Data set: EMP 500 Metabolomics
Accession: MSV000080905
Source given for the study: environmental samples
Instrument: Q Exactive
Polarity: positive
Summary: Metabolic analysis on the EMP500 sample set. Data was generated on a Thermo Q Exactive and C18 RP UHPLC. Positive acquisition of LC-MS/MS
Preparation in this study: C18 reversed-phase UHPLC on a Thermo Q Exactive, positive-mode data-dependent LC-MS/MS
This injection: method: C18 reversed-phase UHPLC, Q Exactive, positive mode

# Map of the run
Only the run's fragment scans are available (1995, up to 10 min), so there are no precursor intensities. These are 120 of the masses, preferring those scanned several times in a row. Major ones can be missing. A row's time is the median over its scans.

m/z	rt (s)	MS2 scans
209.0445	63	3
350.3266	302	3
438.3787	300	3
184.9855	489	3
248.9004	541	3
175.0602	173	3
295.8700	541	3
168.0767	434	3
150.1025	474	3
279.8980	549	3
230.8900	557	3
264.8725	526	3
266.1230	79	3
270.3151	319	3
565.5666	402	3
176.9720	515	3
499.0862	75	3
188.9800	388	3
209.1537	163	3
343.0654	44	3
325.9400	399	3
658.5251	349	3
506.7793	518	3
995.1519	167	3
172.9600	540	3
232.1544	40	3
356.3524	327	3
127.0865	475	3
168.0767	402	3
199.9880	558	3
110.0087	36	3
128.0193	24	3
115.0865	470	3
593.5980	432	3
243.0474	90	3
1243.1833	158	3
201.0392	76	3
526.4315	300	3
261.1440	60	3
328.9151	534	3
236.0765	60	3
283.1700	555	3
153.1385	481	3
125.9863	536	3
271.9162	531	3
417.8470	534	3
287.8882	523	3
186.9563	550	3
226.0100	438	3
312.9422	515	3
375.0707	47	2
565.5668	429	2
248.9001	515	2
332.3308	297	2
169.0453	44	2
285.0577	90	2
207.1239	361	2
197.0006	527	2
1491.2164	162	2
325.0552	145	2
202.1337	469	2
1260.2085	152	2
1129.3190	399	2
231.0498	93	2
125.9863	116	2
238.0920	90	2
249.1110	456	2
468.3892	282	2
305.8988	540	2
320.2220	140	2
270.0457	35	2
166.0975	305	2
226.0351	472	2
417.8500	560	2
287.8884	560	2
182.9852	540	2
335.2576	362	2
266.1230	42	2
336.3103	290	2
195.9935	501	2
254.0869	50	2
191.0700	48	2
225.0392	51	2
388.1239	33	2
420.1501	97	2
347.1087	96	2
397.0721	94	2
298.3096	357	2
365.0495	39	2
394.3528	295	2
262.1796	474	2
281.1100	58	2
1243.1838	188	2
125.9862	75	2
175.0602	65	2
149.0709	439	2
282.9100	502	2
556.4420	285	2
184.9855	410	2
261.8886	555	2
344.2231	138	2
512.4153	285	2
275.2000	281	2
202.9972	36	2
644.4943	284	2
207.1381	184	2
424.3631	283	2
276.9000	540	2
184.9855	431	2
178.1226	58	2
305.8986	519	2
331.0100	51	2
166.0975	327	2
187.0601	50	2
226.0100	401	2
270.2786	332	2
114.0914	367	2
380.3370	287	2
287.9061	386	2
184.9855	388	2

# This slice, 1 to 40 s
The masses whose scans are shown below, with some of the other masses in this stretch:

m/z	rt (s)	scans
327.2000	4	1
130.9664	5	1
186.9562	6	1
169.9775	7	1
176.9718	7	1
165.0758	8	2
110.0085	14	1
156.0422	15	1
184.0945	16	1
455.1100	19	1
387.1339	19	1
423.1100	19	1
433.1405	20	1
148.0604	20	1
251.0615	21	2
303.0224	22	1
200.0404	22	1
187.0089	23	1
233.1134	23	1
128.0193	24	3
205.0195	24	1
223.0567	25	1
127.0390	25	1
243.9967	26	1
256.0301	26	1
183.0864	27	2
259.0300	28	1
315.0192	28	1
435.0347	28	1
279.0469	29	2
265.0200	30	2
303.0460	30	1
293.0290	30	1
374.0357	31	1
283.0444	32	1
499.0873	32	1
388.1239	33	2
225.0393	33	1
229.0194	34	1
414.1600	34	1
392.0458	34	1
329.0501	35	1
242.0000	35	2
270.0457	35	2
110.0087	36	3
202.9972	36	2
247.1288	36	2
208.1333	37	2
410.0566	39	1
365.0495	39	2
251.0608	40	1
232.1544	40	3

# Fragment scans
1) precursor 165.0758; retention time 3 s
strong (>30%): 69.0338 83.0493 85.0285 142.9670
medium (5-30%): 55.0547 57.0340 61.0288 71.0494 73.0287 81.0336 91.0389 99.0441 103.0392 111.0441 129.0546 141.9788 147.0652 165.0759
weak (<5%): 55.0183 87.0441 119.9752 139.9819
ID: Assigned ions: 111.0441 C6H7O2+, 99.0441 C5H7O2+, 85.0285 C4H5O2+, 83.0493 C5H7O+, 69.0338 C4H5O+, 57.0340 C3H5O+. Composition C6H13O5+; not identified further.

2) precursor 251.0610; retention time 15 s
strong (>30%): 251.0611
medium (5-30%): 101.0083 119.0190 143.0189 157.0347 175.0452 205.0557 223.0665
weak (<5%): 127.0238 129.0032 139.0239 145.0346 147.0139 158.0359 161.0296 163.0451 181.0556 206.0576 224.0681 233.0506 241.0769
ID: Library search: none. No confident formula. Neutral losses: H2O to 233.0506, CO to 223.0665, CH2O2 to 205.0557, C5H8O4 to 119.0190.

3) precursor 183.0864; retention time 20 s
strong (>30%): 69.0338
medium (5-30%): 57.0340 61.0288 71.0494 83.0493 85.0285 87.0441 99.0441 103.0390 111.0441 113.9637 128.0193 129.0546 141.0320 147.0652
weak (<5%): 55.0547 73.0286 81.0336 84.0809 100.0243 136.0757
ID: [M+H]+ of C6H14O6. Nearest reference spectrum Mannitol, OCC(O)C(O)C(O)C(O)CO; the fit is partial, so an isomer is as likely.

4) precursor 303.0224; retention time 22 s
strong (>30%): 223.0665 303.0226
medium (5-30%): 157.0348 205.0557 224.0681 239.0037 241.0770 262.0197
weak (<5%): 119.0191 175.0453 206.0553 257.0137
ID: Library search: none. Ranked ion formulas (unconfirmed): C14H8FN2O3S+, score 0.74. If right, neutral C14H7FN2O3S, [M+H]+. Neutral losses: SO3 to 223.0665.

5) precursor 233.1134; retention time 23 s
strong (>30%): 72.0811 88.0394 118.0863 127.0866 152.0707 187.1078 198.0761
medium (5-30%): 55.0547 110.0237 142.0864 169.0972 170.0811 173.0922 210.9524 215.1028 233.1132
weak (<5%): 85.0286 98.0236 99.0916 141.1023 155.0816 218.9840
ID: Assigned product ions: 118.0863 C5H12NO2+, 72.0811 C4H10N+. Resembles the [M+H]+ spectrum of aspartylleucine (CC(C)CC(NC(=O)C(N)CC(=O)O)C(=O)O, m/z 247.1288); the precursor differs by -CH2. So [M+H]+ of C9H16N2O5. Reads as one CH2 fewer (demethylated form or lower homolog). The scaffold is a hypothesis.

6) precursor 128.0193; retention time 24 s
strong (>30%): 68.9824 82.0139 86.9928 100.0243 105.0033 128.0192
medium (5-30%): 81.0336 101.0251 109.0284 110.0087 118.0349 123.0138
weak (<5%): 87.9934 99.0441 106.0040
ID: Reads as magnesium adduct ion (MgC3H6NO3+).

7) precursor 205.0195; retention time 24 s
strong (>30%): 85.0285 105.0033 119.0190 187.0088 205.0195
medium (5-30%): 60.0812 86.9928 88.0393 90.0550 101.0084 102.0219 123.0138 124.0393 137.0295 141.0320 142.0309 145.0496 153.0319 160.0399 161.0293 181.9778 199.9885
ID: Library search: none. No confident formula. Neutral losses: H2O to 187.0088, CO2 to 161.0293, C3H2O3 to 119.0190.

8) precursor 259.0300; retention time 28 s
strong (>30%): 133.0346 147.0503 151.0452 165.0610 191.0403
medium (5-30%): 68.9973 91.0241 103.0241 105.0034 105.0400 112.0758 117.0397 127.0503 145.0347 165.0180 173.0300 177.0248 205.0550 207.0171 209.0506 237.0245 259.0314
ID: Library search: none. No confident formula. Neutral losses: C3H2O3 to 173.0300.

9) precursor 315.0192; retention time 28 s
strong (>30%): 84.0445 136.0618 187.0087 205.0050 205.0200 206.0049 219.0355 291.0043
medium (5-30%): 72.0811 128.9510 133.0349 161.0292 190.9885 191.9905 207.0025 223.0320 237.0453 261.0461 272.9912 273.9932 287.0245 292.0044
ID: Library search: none. Ranked ion formulas (unconfirmed): C12H12ClN2O4S+, score 0.19. Neutral losses: CO to 287.0245. By mass alone: 84.0445 C4H6NO+, 72.0811 C4H10N+.

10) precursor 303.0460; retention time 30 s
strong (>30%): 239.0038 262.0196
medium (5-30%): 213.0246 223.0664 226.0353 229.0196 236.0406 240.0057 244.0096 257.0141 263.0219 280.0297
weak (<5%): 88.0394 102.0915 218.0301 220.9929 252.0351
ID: The ion is best explained as C8H11ClF3N4O3+.

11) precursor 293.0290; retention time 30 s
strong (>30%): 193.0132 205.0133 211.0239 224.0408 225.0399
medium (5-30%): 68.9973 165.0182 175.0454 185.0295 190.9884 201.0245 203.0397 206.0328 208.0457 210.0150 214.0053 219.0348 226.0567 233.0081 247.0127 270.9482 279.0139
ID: Fragment formulas: 211.0239 C9H7O6+, 193.0132 C9H5O5+, 165.0182 C8H5O4+. Best ion formula, uncertain: C13H9O8+.

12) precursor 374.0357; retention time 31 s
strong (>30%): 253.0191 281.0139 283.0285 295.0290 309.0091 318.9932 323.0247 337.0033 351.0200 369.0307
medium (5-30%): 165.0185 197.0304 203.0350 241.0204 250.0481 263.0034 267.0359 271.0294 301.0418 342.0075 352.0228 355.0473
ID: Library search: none. No confident formula.

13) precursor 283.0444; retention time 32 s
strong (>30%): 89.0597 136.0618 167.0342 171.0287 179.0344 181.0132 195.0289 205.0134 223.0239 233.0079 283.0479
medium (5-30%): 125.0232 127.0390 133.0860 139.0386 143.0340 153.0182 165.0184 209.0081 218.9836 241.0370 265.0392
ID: Composition C12H11O8+; not identified further.

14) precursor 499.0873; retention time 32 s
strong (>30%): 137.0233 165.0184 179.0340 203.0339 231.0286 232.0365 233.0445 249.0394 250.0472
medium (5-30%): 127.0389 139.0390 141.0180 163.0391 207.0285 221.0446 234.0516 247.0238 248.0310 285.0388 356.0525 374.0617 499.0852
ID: Composition C24H19O12+; not identified further.

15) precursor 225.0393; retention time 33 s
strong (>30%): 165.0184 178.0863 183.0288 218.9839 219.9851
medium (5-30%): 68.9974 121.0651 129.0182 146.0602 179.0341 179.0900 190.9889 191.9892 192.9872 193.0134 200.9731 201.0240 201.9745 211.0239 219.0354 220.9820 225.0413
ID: Likely formula C10H8O6 ([M+H]+, ion C10H9O6+). Much of the strong signal is not assigned to this ion.

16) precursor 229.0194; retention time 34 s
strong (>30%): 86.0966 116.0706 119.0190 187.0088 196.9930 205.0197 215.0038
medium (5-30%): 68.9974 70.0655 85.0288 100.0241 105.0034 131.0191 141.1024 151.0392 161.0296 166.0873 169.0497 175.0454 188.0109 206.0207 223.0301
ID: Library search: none. No confident formula. Neutral losses: CH4O to 196.9930, C2H2O to 187.0088.

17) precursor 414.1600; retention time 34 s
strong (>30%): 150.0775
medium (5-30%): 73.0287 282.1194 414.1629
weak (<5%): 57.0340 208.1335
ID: Assigned ions: 150.0775 C6H8N5+, 73.0287 C3H5O2+. Likely formula C16H23N5O8 ([M+H]+, ion C16H24N5O8+).
Possible structures for C16H23N5O8 [M+H]+ (probability):
19% CNc1ncnc2c1ncn2C1OC(COC2OC(CO)C(O)C2O)C(O)C1O
12% CNc1ncnc2c1ncn2C1OC(COC2OCC(O)C(O)C2O)C(O)C1O (in silico)
69% something else

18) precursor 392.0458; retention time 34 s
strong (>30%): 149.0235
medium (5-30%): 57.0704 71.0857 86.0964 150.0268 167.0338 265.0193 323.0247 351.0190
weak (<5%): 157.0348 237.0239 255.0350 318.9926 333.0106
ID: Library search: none. Ranked ion formulas (unconfirmed): C13H14NO13+, score 0.88; C17H15ClN3O4S+, score 0.10. By mass alone: 86.0964 C5H12N+, 71.0857 C5H11+, 57.0704 C4H9+.

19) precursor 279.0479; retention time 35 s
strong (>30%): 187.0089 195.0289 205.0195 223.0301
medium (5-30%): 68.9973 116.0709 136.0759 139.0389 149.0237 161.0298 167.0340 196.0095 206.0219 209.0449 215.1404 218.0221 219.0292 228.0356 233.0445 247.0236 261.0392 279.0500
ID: Best ion formula, uncertain: C13H11O7+. This scan alone may not settle the call. Much of the strong signal is not assigned to this ion.

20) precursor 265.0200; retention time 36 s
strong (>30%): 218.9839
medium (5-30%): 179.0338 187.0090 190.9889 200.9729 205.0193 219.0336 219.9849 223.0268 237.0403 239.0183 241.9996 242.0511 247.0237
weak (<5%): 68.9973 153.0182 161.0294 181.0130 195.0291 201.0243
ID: Likely inorganic or metal-containing ion. This scan alone may not settle the call.

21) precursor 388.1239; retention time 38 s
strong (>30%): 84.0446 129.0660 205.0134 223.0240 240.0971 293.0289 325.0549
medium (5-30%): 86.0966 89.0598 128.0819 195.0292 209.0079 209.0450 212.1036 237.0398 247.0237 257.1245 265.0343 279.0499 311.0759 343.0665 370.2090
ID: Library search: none. No confident formula. Neutral losses: C2H7N to 343.0665. By mass alone: 129.0660 C5H9N2O2+, 89.0598 C4H9O2+, 86.0966 C5H12N+, 84.0446 C4H6NO+.

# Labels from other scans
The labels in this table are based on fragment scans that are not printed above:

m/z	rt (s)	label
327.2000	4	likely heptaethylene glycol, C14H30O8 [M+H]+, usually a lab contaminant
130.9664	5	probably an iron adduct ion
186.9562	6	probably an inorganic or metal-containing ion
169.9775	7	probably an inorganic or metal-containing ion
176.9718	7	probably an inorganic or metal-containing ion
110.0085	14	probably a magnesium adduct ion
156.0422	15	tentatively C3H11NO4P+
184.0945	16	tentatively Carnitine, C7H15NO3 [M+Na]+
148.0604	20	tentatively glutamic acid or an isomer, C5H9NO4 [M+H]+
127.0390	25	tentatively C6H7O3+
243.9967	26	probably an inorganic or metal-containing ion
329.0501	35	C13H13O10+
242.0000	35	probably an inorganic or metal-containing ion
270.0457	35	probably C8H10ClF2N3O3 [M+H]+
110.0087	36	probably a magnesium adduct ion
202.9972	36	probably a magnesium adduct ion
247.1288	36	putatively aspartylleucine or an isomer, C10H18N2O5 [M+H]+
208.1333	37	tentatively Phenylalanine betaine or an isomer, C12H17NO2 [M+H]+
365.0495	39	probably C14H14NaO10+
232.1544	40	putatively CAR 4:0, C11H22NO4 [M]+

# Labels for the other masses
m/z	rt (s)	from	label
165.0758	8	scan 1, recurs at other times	C6H13O5+ (perhaps background, or a peak's tail)
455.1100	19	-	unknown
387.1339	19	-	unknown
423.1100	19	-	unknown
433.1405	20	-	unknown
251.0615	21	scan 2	unknown
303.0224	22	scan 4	unknown
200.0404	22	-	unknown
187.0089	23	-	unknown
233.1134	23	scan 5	probably C9H16N2O5 [M+H]+
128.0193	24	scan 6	probably a magnesium adduct ion
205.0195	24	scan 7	unknown
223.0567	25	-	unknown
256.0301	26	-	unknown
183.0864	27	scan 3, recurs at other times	tentatively Mannitol or an isomer, C6H14O6 [M+H]+ (perhaps background, or a peak's tail)
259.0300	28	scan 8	unknown
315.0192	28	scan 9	unknown
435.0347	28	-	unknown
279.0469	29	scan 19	tentatively C13H11O7+ (the spectrum may be mixed)
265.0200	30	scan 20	probably an inorganic or metal-containing ion
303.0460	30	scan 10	C8H11ClF3N4O3+
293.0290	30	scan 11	tentatively C13H9O8+
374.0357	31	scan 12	unknown
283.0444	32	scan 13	C12H11O8+
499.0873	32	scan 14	C24H19O12+
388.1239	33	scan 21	unknown
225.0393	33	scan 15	probably C10H8O6 [M+H]+ (the spectrum may be mixed)
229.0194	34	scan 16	unknown
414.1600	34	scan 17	probably C16H23N5O8 [M+H]+
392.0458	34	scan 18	unknown
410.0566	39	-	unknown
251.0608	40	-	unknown